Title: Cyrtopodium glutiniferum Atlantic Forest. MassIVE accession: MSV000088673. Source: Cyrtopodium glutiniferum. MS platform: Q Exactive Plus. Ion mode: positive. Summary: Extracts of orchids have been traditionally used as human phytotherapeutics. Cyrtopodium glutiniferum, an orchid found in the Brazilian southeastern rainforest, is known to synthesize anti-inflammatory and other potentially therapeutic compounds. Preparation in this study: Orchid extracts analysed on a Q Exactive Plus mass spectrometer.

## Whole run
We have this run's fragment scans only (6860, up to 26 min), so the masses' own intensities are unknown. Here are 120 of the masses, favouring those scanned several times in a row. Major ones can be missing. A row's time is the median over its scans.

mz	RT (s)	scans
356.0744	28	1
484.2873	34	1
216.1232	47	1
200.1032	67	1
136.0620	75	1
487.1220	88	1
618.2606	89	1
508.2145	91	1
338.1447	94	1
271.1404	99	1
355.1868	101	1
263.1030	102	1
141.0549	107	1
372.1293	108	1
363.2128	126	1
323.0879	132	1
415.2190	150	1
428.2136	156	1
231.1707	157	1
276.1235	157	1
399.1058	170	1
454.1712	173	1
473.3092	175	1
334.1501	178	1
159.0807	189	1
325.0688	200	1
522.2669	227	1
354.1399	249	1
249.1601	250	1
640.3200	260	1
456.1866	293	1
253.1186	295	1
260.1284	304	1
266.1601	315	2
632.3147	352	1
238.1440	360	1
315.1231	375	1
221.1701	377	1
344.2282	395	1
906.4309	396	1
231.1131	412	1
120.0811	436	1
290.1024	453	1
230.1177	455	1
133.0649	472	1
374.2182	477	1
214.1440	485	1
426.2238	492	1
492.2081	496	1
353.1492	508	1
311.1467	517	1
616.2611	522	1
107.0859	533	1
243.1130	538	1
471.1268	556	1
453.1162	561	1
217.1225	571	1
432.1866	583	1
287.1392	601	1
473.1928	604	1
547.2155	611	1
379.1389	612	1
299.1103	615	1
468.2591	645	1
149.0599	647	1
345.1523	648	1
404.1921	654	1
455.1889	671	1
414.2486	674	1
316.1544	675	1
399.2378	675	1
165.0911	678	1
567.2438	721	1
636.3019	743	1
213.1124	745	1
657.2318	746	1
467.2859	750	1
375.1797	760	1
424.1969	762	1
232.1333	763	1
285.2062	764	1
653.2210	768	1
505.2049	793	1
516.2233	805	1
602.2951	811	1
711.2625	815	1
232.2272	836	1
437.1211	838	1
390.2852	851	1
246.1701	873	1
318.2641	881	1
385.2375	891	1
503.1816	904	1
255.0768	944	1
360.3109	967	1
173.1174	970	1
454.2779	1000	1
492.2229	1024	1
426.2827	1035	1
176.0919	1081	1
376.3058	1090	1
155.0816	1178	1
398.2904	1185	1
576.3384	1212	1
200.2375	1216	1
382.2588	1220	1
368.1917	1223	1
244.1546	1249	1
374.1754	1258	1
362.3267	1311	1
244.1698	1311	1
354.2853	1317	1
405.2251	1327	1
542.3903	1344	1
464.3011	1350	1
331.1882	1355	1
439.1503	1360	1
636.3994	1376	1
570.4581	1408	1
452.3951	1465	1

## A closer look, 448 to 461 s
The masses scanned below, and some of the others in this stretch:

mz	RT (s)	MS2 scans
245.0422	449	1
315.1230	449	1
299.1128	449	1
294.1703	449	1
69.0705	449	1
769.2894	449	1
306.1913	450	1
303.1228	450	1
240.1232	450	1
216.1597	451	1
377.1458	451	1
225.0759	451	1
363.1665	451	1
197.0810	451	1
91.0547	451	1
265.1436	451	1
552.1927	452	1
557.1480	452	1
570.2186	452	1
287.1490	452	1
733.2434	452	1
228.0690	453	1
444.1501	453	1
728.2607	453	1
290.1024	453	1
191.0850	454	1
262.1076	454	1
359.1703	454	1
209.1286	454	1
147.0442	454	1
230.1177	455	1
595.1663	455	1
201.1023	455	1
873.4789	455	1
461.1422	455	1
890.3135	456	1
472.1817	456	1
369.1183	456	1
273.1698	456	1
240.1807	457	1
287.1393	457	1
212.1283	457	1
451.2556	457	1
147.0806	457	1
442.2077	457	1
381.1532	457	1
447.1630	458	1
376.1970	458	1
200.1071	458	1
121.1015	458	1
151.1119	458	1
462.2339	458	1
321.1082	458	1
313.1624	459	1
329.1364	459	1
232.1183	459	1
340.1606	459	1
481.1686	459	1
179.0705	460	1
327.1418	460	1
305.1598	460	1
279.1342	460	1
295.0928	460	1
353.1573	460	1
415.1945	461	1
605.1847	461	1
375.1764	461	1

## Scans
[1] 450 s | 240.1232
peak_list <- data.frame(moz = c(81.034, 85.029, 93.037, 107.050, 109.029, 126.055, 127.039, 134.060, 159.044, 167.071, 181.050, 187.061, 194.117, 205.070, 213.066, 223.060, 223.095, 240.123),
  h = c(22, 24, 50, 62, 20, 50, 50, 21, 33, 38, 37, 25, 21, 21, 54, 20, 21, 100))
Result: The ion is C12H18NO4+.
Assigned peaks:
  240.123 = C12H18NO4+ precursor
  181.050 = C9H9O4+ (C3H9N lost)
  167.071 = C9H11O3+ (C3H7NO lost)
  159.044 = C10H7O2+
  134.060 = C8H8NO+
  127.039 = C6H7O3+
  126.055 = C6H8NO2+
  109.029 = C6H5O2+
  107.050 = C7H7O+
  85.029 = C4H5O2+
  81.034 = C5H5O+

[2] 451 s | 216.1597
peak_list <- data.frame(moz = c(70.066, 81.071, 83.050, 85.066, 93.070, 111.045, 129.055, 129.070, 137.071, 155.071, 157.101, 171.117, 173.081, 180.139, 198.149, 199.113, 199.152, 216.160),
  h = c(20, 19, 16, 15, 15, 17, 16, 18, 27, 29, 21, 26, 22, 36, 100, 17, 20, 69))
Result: C11H22NO3+; most likely C11H21NO3 as [M+H]+. No structure assigned.
Assigned peaks:
  216.160 = C11H22NO3+ precursor
  198.149 = C11H20NO2+ (H2O lost)
  180.139 = C11H18NO+ (2 H2O lost)
  129.055 = C6H9O3+ (C5H13N lost)
  111.045 = C6H7O2+
  93.070 = C7H9+
  85.066 = C5H9O+
  83.050 = C5H7O+
  81.071 = C6H9+
  70.066 = C4H8N+

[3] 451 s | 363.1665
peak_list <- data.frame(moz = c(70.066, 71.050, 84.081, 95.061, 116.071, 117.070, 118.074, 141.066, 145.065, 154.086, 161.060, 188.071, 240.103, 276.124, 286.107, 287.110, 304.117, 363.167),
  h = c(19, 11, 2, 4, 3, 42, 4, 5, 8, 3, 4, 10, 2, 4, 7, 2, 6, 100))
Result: C17H23N4O5+; most likely C17H22N4O5 as [M+H]+. No structure assigned.
Assigned peaks:
  363.167 = C17H23N4O5+ precursor
  304.117 = C14H16N4O4+•
  286.107 = C14H14N4O3+•
  276.124 = C15H18NO4+ (C2H5N3O lost)
  240.103 = C15H14NO2+
  188.071 = C11H10NO2+
  161.060 = C10H9O2+
  154.086 = C8H12NO2+
  145.065 = C10H9O+
  141.066 = C6H9N2O2+
  117.070 = C9H9+
  116.071 = C5H10NO2+
  95.061 = C5H7N2+
  84.081 = C5H10N+
  71.050 = C4H7O+
  70.066 = C4H8N+

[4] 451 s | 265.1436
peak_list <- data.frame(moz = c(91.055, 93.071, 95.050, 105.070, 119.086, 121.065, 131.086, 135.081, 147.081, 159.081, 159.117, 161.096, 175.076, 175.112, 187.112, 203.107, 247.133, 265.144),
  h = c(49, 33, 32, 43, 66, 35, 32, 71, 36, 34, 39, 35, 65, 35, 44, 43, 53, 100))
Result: The ion is C15H21O4+.
Assigned peaks:
  265.144 = C15H21O4+ precursor
  247.133 = C15H19O3+ (H2O lost)
  203.107 = C13H15O2+ (C2H6O2 lost)
  187.112 = C13H15O+ (C2H6O3 lost)
  175.112 = C12H15O+ (C3H6O3 lost)
  175.076 = C11H11O2+ (C4H10O2 lost)
  161.096 = C11H13O+
  159.117 = C12H15+
  159.081 = C11H11O+
  147.081 = C10H11O+
  135.081 = C9H11O+
  131.086 = C10H11+
  121.065 = C8H9O+
  119.086 = C9H11+
  105.070 = C8H9+
  95.050 = C6H7O+
  93.071 = C7H9+
  91.055 = C7H7+

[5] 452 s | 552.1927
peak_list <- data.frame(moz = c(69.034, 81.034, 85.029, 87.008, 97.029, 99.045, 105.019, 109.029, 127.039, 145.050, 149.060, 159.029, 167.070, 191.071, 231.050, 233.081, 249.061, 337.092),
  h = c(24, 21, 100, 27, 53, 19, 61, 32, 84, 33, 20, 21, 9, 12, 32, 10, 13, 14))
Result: C22H34NO15+; most likely C22H30O15 as [M+NH4]+. No structure assigned.
Assigned peaks:
  249.061 = C9H13O8+
  233.081 = C13H13O4+
  231.050 = C9H11O7+
  191.071 = C11H11O3+
  167.070 = C9H11O3+
  159.029 = C6H7O5+
  149.060 = C9H9O2+
  145.050 = C6H9O4+
  127.039 = C6H7O3+
  109.029 = C6H5O2+
  105.019 = C3H5O4+
  99.045 = C5H7O2+
  97.029 = C5H5O2+
  87.008 = C3H3O3+
  85.029 = C4H5O2+
  81.034 = C5H5O+
  69.034 = C4H5O+

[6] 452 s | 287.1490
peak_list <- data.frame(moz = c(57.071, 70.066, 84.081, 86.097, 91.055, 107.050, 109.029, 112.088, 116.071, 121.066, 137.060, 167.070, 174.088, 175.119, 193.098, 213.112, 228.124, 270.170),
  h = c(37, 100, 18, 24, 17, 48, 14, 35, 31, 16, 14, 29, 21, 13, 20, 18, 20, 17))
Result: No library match. No confident formula. Low-mass fragments fit 137.060 C8H9O2+, 121.066 C8H9O+, 116.071 C5H10NO2+, 112.088 C5H10N3+, 109.029 C6H5O2+, 107.050 C7H7O+, 91.055 C7H7+, 86.097 C5H12N+, 84.081 C5H10N+.

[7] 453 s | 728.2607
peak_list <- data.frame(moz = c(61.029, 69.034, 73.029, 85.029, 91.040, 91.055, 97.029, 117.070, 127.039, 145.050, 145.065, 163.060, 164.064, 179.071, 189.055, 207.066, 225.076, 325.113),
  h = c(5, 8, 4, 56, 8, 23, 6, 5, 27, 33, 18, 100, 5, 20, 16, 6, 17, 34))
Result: The ion is C29H46NO20+.
Assigned peaks:
  325.113 = C12H21O10+
  225.076 = C11H13O5+
  207.066 = C11H11O4+
  189.055 = C11H9O3+
  179.071 = C10H11O3+
  163.060 = C6H11O5+
  145.065 = C10H9O+
  145.050 = C6H9O4+
  127.039 = C6H7O3+
  117.070 = C9H9+
  97.029 = C5H5O2+
  91.055 = C7H7+
  91.040 = C3H7O3+
  85.029 = C4H5O2+
  69.034 = C4H5O+
  61.029 = C2H5O2+

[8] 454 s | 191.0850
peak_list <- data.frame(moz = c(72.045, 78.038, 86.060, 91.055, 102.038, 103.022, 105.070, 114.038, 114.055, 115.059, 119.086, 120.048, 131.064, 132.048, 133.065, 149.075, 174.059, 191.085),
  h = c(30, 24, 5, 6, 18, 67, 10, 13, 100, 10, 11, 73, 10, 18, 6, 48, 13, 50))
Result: The ion is C7H15N2O2S+.
Assigned peaks:
  191.085 = C7H15N2O2S+ precursor
  174.059 = C7H12NO2S+ (NH3 lost)
  149.075 = C5H13N2OS+ (C2H2O lost)
  132.048 = C5H10NOS+ (C2H5NO lost)
  131.064 = C5H11N2S+ (C2H4O2 lost)
  120.048 = C4H10NOS+ (C3H5NO lost)
  114.055 = C5H8NO2+ (C2H7NS lost)
  114.038 = C5H8NS+ (C2H7NO2 lost)
  103.022 = C4H7OS+ (C3H8N2O lost)
  102.038 = C4H8NS+ (C3H7NO2 lost)
  91.055 = C7H7+
  86.060 = C4H8NO+
  78.038 = C2H8NS+
  72.045 = C3H6NO+

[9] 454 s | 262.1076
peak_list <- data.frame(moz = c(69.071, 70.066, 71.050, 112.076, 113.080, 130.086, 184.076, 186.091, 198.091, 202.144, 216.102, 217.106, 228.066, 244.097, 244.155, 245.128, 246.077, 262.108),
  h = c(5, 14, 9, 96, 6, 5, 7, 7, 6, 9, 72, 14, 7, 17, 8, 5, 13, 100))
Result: The ion is C14H16NO4+.
Assigned peaks:
  262.108 = C14H16NO4+ precursor
  246.077 = C13H12NO4+ (CH4 lost)
  244.097 = C14H14NO3+ (H2O lost)
  228.066 = C13H10NO3+
  216.102 = C13H14NO2+ (CH2O2 lost)
  198.091 = C13H12NO+ (CH2O2 + H2O lost)
  186.091 = C12H12NO+ (C2H4O3 lost)
  184.076 = C12H10NO+ (C2H6O3 lost)
  130.086 = C6H12NO2+
  112.076 = C6H10NO+
  71.050 = C4H7O+
  70.066 = C4H8N+
  69.071 = C5H9+

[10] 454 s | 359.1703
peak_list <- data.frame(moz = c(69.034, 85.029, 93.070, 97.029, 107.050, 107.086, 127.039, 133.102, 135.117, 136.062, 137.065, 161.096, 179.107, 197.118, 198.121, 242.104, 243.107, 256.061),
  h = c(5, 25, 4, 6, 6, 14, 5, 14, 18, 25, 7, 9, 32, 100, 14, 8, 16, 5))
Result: Tentatively CC1(C)CC(OC2OC(CO)C(O)C(O)C2O)CC2(C)OC(=O)C=C12 or a related isomer (C17H26O8, [M+H]+).
Possible structures for C17H26O8 [M+H]+ (probability):
  CC1(C)CC(OC2OC(CO)C(O)C(O)C2O)CC2(C)OC(=O)C=C12: 29%
  not listed: 71%
Assigned peaks:
  197.118 = C11H17O3+
  179.107 = C11H15O2+
  161.096 = C11H13O+
  135.117 = C10H15+
  133.102 = C10H13+
  127.039 = C6H7O3+
  107.086 = C8H11+
  107.050 = C7H7O+
  97.029 = C5H5O2+
  93.070 = C7H9+
  85.029 = C4H5O2+
  69.034 = C4H5O+

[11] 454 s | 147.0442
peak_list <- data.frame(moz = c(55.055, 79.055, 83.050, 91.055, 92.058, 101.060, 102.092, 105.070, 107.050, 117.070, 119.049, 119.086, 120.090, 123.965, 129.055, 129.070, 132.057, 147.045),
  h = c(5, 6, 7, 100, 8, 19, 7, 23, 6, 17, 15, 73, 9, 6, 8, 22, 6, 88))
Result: The ion is C9H7O2+. Possibly formed in the source.

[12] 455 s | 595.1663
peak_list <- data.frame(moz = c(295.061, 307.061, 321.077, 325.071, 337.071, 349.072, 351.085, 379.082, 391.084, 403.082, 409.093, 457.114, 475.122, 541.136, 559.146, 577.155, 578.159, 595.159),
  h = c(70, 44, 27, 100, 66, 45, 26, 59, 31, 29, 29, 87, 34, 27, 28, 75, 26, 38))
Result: Neutral formula C27H30O15 ([M+H]+); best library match Vicenin 2, SMILES O=c1cc(-c2ccc(O)cc2)oc2c(C3OC(CO)C(O)C(O)C3O)c(O)c(C3OC(CO)C(O)C(O)C3O)c(O)c12. Could also be 5,7-dihydroxy-3-(4-hydroxyphenyl)-6,8-bis[3,4,5-trihydroxy-6-(hydroxymethyl)oxan-2-yl]chromen-4-one (O=c1c(-c2ccc(O)cc2)coc2c(C3OC(CO)C(O)C(O)C3O)c(O)c(C3OC(CO)C(O)C(O)C3O)c(O)c12).
Assigned peaks:
  559.146 = C27H27O13+ (2 H2O lost)
  541.136 = C27H25O12+ (3 H2O lost)
  457.114 = C23H21O10+
  325.071 = C18H13O6+
  321.077 = C19H13O5+
  307.061 = C18H11O5+
  295.061 = C17H11O5+

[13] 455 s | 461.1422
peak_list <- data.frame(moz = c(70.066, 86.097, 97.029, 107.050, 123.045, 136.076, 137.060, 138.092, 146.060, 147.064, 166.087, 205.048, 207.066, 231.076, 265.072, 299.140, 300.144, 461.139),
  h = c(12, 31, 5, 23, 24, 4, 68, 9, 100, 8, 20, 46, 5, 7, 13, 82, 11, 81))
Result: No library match. No confident formula. Low-mass fragments fit 146.060 C9H8NO+, 138.092 C8H12NO+, 123.045 C7H7O2+, 107.050 C7H7O+, 97.029 C5H5O2+, 86.097 C5H12N+, 70.066 C4H8N+.

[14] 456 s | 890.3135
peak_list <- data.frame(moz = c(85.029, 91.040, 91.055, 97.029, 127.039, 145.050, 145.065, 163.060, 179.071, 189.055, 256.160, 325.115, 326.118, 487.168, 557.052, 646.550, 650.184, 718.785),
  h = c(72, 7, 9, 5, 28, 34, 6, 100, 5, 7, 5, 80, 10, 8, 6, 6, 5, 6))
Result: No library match. No confident formula. Low-mass fragments fit 145.065 C10H9O+, 127.039 C6H7O3+, 97.029 C5H5O2+, 91.055 C7H7+, 91.040 C3H7O3+, 85.029 C4H5O2+.

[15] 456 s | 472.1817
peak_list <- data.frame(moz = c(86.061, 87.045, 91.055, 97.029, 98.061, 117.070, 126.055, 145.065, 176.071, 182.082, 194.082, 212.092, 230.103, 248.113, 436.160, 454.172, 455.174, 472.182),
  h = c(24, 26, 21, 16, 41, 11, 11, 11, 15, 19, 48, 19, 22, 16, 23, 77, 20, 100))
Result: C21H30NO11+; most likely C21H29NO11 as [M+H]+. No structure assigned.
Assigned peaks:
  472.182 = C21H30NO11+ precursor
  454.172 = C21H28NO10+ (H2O lost)
  248.113 = C10H18NO6+
  230.103 = C10H16NO5+
  212.092 = C10H14NO4+
  194.082 = C10H12NO3+
  182.082 = C9H12NO3+
  176.071 = C10H10NO2+
  145.065 = C10H9O+
  126.055 = C6H8NO2+
  117.070 = C9H9+
  98.061 = C5H8NO+
  97.029 = C5H5O2+
  91.055 = C7H7+
  87.045 = C4H7O2+
  86.061 = C4H8NO+

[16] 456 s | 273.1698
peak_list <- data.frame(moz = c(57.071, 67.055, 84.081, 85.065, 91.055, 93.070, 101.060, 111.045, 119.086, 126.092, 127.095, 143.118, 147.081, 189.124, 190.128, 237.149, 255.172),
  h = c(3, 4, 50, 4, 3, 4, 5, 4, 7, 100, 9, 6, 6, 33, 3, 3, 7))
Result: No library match. No confident formula. Low-mass fragments fit 143.118 C7H15N2O+, 126.092 C7H12NO+, 84.081 C5H10N+.

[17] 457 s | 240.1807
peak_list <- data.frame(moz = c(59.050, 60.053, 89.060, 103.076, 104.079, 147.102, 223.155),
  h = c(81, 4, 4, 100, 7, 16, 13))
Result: Tetraglyme, COCCOCCOCCOCCOC; C10H22O5, [M+NH4]+. No standard was run. Class: Organooxygen compounds.
Possible structures for C10H22O5 [M+NH4]+ (probability):
  Tetraglyme, COCCOCCOCCOCCOC: 98%
  not listed: 2%
Assigned peaks:
  223.155 = C10H23O5+ (NH3 lost)
  147.102 = C7H15O3+ from *CCOCCOCCOC
  103.076 = C5H11O2+ from *CCOCCOC
  89.060 = C4H9O2+ from *COCCOC
  59.050 = C3H7O+

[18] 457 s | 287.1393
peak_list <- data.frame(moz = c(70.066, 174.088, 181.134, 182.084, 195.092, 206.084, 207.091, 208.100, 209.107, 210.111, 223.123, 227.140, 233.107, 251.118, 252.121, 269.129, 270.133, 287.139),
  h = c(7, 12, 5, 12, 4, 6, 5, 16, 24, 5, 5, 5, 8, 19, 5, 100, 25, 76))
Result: C16H19N2O3+; most likely C16H18N2O3 as [M+H]+. No structure assigned.
Possible structures for C16H18N2O3 [M+H]+ (probability):
  5-(9H-pyrido[3,4-b]indol-1-yl)pentane-1,2,5-triol, OCC(O)CCC(O)c1nccc2c1[nH]c1ccccc12 (in silico): 7%
  CC(C(O)CO)C(O)c1nccc2c1[nH]c1ccccc12 (in silico): 5%
  OCC(O)C(O)CCc1nccc2c1[nH]c1ccccc12 (in silico): 3%
  not listed: 85%
Assigned peaks:
  287.139 = C16H19N2O3+ precursor
  269.129 = C16H17N2O2+ (H2O lost)
  223.123 = C15H15N2+ (CH2O2 + H2O lost)
  208.100 = C14H12N2+•
  195.092 = C13H11N2+ (C3H8O3 lost)
  182.084 = C12H10N2+•
  70.066 = C4H8N+

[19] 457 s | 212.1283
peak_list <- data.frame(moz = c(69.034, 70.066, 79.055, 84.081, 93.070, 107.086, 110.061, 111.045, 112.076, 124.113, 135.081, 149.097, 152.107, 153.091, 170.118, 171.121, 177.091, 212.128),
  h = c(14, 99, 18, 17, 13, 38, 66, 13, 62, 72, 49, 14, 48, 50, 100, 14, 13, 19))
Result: The ion is C11H18NO3+.
Assigned peaks:
  212.128 = C11H18NO3+ precursor
  170.118 = C9H16NO2+ (C2H2O lost)
  153.091 = C9H13O2+ (C2H5NO lost)
  152.107 = C9H14NO+ (C2H4O2 lost)
  149.097 = C10H13O+ (CH5NO2 lost)
  135.081 = C9H11O+ (C2H7NO2 lost)
  124.113 = C8H14N+ (C3H4O3 lost)
  112.076 = C6H10NO+
  111.045 = C6H7O2+
  110.061 = C6H8NO+
  107.086 = C8H11+
  93.070 = C7H9+
  84.081 = C5H10N+
  79.055 = C6H7+
  70.066 = C4H8N+
  69.034 = C4H5O+

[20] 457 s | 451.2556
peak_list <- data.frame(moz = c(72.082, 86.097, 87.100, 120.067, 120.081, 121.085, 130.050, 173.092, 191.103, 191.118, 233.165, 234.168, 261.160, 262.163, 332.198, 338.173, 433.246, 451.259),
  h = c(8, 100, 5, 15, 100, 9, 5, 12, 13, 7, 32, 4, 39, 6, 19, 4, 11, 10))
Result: C22H35N4O6+; most likely C22H34N4O6 as [M+H]+. No structure assigned.
Possible structures for C22H34N4O6 [M+H]+ (probability):
  CCC(C)C(N)C(=O)NC(Cc1ccccc1)C(=O)NC(C)C(=O)NC(C(=O)O)C(C)O (in silico): 14%
  not listed: 86%
Assigned peaks:
  451.259 = C22H35N4O6+ precursor
  433.246 = C22H33N4O5+ (H2O lost)
  332.198 = C18H26N3O3+
  261.160 = C15H21N2O2+
  233.165 = C14H21N2O+
  191.118 = C11H15N2O+
  191.103 = C7H15N2O4+
  173.092 = C7H13N2O3+
  130.050 = C5H8NO3+
  120.081 = C8H10N+
  86.097 = C5H12N+
  72.082 = C4H10N+

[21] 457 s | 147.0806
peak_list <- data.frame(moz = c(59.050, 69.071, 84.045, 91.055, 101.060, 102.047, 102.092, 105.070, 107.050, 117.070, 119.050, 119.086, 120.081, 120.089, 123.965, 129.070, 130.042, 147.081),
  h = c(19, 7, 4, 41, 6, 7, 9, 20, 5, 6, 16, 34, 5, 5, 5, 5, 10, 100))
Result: Formula only (level 4): ion C10H11O+; adduct uncertain.
Assigned peaks:
  147.081 = C10H11O+ precursor
  129.070 = C10H9+ (H2O lost)
  119.086 = C9H11+ (CO lost)
  119.050 = C8H7O+ (C2H4 lost)
  117.070 = C9H9+ (CH2O lost)
  107.050 = C7H7O+ (C3H4 lost)
  105.070 = C8H9+ (C2H2O lost)
  102.047 = C8H6+•
  91.055 = C7H7+ (C3H4O lost)
  59.050 = C3H7O+ (C7H4 lost)

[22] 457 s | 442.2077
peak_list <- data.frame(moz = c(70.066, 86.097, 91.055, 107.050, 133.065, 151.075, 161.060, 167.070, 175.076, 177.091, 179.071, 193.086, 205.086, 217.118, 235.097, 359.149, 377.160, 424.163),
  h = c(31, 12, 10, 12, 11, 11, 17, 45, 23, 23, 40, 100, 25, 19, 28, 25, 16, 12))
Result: The ion is C21H32NO9+.
Assigned peaks:
  377.160 = C20H25O7+
  235.097 = C13H15O4+
  205.086 = C12H13O3+
  193.086 = C11H13O3+
  179.071 = C10H11O3+
  177.091 = C11H13O2+
  175.076 = C11H11O2+
  167.070 = C9H11O3+
  161.060 = C10H9O2+
  151.075 = C9H11O2+
  133.065 = C9H9O+
  107.050 = C7H7O+
  91.055 = C7H7+

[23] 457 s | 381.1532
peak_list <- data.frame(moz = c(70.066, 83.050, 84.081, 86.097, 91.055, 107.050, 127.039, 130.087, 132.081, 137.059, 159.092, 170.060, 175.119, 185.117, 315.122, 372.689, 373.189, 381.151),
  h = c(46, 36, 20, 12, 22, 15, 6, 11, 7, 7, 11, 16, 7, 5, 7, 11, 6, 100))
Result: Appears at about the same time as scan 10, and the two masses fit one molecule, C17H26O8, as [M+H]+ there and [M+Na]+ here. From this scan alone: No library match. No confident formula. Low-mass fragments fit 132.081 C9H10N+, 130.087 C6H12NO2+, 107.050 C7H7O+, 91.055 C7H7+, 86.097 C5H12N+, 84.081 C5H10N+, 83.050 C5H7O+, 70.066 C4H8N+.

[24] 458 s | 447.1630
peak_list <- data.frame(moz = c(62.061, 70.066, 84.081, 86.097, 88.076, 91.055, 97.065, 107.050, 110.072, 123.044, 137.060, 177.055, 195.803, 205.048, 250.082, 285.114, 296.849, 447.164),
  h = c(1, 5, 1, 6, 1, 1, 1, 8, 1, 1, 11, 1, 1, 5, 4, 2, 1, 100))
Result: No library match. Tentative formulas, best first: C19H23N6O7+ 0.22. Low-mass fragments fit 110.072 C5H8N3+, 107.050 C7H7O+, 97.065 C6H9O+, 91.055 C7H7+, 88.076 C4H10NO+, 86.097 C5H12N+, 84.081 C5H10N+, 70.066 C4H8N+.

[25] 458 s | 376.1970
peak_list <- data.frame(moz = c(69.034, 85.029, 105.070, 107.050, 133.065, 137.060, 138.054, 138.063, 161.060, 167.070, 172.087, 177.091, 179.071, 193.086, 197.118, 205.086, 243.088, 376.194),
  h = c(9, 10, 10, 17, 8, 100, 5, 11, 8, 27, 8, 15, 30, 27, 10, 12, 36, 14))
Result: Appears at about the same time as scan 10, and the two masses fit one molecule, C17H26O8, as [M+H]+ there and [M+NH4]+ here. So this ion is probably C17H30NO8+.
Possible structures for C17H26O8 [M+NH4]+ (probability):
  COc1cc(CCC(O)CC2OC(CO)C(O)C(O)C2O)ccc1O: 9%
  COc1cc(CCC(C)O)ccc1OC1OC(CO)C(O)C(O)C1O: 5%
  not listed: 86%
Assigned peaks:
  376.194 = C17H30NO8+ precursor
  243.088 = C11H15O6+
  205.086 = C12H13O3+
  197.118 = C11H17O3+
  193.086 = C11H13O3+
  179.071 = C10H11O3+
  177.091 = C11H13O2+
  167.070 = C9H11O3+
  161.060 = C10H9O2+
  137.060 = C8H9O2+
  133.065 = C9H9O+
  107.050 = C7H7O+
  105.070 = C8H9+
  85.029 = C4H5O2+
  69.034 = C4H5O+

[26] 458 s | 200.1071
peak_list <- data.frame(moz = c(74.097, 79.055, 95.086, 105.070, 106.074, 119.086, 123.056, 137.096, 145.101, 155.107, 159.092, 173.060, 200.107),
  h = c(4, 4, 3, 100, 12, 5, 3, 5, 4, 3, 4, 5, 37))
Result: The ion is C13H14NO+.
Assigned peaks:
  200.107 = C13H14NO+ precursor
  119.086 = C9H11+ (C4H3NO lost)
  105.070 = C8H9+ (C5H5NO lost)

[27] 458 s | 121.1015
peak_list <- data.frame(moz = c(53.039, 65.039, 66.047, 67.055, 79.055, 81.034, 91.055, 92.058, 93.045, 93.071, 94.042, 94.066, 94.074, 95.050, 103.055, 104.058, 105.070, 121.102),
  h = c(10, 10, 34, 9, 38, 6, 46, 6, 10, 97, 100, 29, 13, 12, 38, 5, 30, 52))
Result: The ion is C9H13+.
Assigned peaks:
  121.102 = C9H13+ precursor
  105.070 = C8H9+ (CH4 lost)
  93.071 = C7H9+ (C2H4 lost)
  91.055 = C7H7+ (C2H6 lost)
  79.055 = C6H7+ (C3H6 lost)
  67.055 = C5H7+ (C4H6 lost)
  65.039 = C5H5+ (C4H8 lost)
  53.039 = C4H5+ (C5H8 lost)

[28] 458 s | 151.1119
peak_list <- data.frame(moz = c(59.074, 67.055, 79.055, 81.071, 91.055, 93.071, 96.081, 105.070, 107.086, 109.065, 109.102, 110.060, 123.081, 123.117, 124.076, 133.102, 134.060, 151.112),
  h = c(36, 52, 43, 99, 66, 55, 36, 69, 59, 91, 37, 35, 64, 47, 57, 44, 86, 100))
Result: The ion is C10H15O+.
Assigned peaks:
  151.112 = C10H15O+ precursor
  133.102 = C10H13+ (H2O lost)
  123.117 = C9H15+ (CO lost)
  123.081 = C8H11O+ (C2H4 lost)
  109.102 = C8H13+ (C2H2O lost)
  109.065 = C7H9O+ (C3H6 lost)
  107.086 = C8H11+ (C2H4O lost)
  105.070 = C8H9+ (C2H6O lost)
  93.071 = C7H9+ (C3H6O lost)
  91.055 = C7H7+ (C3H8O lost)
  81.071 = C6H9+ (C4H6O lost)
  79.055 = C6H7+ (C4H8O lost)
  67.055 = C5H7+ (C5H8O lost)

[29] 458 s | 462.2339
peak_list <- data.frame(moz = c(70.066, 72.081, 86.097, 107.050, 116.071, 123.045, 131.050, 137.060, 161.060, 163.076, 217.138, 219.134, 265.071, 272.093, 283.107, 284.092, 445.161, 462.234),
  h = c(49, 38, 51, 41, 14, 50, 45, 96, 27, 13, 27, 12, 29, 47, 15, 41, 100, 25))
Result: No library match. No confident formula. Low-mass fragments fit 137.060 C8H9O2+, 123.045 C7H7O2+, 116.071 C5H10NO2+, 107.050 C7H7O+, 86.097 C5H12N+, 72.081 C4H10N+, 70.066 C4H8N+.

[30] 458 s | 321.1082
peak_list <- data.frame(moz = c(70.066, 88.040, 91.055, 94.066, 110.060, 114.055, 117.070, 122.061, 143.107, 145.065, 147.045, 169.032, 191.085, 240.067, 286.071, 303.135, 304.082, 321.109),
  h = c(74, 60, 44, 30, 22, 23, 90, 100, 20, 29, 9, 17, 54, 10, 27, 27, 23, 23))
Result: Best ion formula, uncertain: C15H17N2O6+. This spectrum alone may not be enough to confirm it.
Possible structures for C15H16N2O6 [M+H]+ (probability):
  O=C(O)CC(NC(Cc1c[nH]c2ccccc12)C(=O)O)C(=O)O: 8%
  O=C(O)CC(O)C(=O)NC(Cc1c[nH]c2ccccc12)C(=O)O (in silico): 4%
  not listed: 88%
Assigned peaks:
  321.109 = C15H17N2O6+ precursor
  304.082 = C15H14NO6+ (NH3 lost)
  286.071 = C15H12NO5+ (H2O + NH3 lost)
  240.067 = C14H10NO3+
  147.045 = C9H7O2+
  145.065 = C10H9O+
  122.061 = C7H8NO+
  117.070 = C9H9+
  114.055 = C5H8NO2+
  110.060 = C6H8NO+
  94.066 = C6H8N+
  91.055 = C7H7+
  88.040 = C3H6NO2+
  70.066 = C4H8N+

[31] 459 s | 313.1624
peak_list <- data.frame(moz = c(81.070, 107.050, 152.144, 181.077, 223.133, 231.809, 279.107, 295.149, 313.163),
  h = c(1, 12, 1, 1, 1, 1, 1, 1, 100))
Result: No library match. Tentative formulas, best first: C20H25OS+ 0.27. Low-mass fragments fit 152.144 C10H18N+, 107.050 C7H7O+, 81.070 C6H9+.

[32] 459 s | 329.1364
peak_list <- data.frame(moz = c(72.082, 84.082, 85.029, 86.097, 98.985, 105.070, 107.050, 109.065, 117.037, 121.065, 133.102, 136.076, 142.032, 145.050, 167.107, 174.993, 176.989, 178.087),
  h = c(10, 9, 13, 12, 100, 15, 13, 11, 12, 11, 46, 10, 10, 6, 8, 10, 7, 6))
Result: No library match. No confident formula. Low-mass fragments fit 136.076 C8H10NO+, 133.102 C10H13+, 121.065 C8H9O+, 109.065 C7H9O+, 107.050 C7H7O+, 105.070 C8H9+, 86.097 C5H12N+, 85.029 C4H5O2+, 84.082 C5H10N+, 72.082 C4H10N+.

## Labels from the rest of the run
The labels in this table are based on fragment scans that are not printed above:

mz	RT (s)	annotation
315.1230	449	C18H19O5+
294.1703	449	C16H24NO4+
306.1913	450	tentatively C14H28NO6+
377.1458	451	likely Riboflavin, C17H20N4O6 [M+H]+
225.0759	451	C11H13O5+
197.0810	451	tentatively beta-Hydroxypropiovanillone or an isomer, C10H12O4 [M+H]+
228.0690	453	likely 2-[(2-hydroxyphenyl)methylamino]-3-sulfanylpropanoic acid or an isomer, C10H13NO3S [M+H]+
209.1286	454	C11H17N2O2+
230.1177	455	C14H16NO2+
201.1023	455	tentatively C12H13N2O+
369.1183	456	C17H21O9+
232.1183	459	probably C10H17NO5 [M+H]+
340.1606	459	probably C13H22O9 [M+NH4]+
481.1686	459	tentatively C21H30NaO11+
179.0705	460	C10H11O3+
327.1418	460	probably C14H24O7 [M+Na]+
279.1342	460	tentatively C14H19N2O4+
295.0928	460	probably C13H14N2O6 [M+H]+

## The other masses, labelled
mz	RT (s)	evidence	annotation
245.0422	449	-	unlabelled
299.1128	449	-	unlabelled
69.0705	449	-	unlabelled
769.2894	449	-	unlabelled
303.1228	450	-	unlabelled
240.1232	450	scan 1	C12H18NO4+
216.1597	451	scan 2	probably C11H21NO3 [M+H]+
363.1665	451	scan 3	probably C17H22N4O5 [M+H]+
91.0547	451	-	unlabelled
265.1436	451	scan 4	C15H21O4+
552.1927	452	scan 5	probably C22H30O15 [M+NH4]+
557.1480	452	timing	probably [M+Na]+ of the molecule that gives 552.1927 (C22H30O15)
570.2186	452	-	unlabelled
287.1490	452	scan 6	unlabelled
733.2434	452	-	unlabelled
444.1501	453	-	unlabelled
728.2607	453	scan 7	C29H46NO20+
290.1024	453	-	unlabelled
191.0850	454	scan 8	C7H15N2O2S+
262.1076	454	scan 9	C14H16NO4+
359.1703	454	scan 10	tentatively CC1(C)CC(OC2OC(CO)C(O)C(O)C2O)CC2(C)OC(=O)C=C12 or an isomer, C17H26O8 [M+H]+
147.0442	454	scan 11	probably C9H7O2+
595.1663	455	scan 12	putatively Vicenin 2 or an isomer, C27H30O15 [M+H]+
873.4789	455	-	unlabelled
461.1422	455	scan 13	unlabelled
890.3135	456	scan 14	unlabelled
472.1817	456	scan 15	probably C21H29NO11 [M+H]+
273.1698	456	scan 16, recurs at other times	unlabelled (perhaps background, or a peak's tail)
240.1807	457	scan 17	Tetraglyme, C10H22O5 [M+NH4]+, usually a lab contaminant
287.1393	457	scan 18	probably C16H18N2O3 [M+H]+
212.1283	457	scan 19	C11H18NO3+
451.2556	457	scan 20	probably C22H34N4O6 [M+H]+
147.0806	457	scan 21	C10H11O+
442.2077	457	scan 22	C21H32NO9+
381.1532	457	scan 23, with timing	probably [M+Na]+ of the molecule that gives 359.1703 (C17H26O8)
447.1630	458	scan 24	unlabelled
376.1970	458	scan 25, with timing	probably [M+NH4]+ of the molecule that gives 359.1703 (C17H26O8)
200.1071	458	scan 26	C13H14NO+
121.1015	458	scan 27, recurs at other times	C9H13+ (perhaps background, or a peak's tail)
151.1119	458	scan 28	C10H15O+
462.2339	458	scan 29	unlabelled
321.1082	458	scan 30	tentatively C15H17N2O6+
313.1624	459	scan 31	unlabelled
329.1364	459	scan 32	unlabelled
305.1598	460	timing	probably [M+H]+ of the molecule that gives 327.1418 (C14H24O7)
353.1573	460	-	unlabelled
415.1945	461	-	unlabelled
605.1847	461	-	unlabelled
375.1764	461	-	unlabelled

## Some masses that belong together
- At 452 s, 2 masses probably come from one molecule, C22H30O15: 552.1927 [M+NH4]+ and 557.1480 [M+Na]+.
- At 454 s, 3 masses probably come from one molecule, tentatively CC1(C)CC(OC2OC(CO)C(O)C(O)C2O)CC2(C)OC(=O)C=C12 or an isomer (C17H26O8): 359.1703 [M+H]+, 381.1532 [M+Na]+ and 376.1970 [M+NH4]+.
- At 460 s, 2 masses probably come from one molecule, C14H24O7: 327.1418 [M+Na]+ and 305.1598 [M+H]+.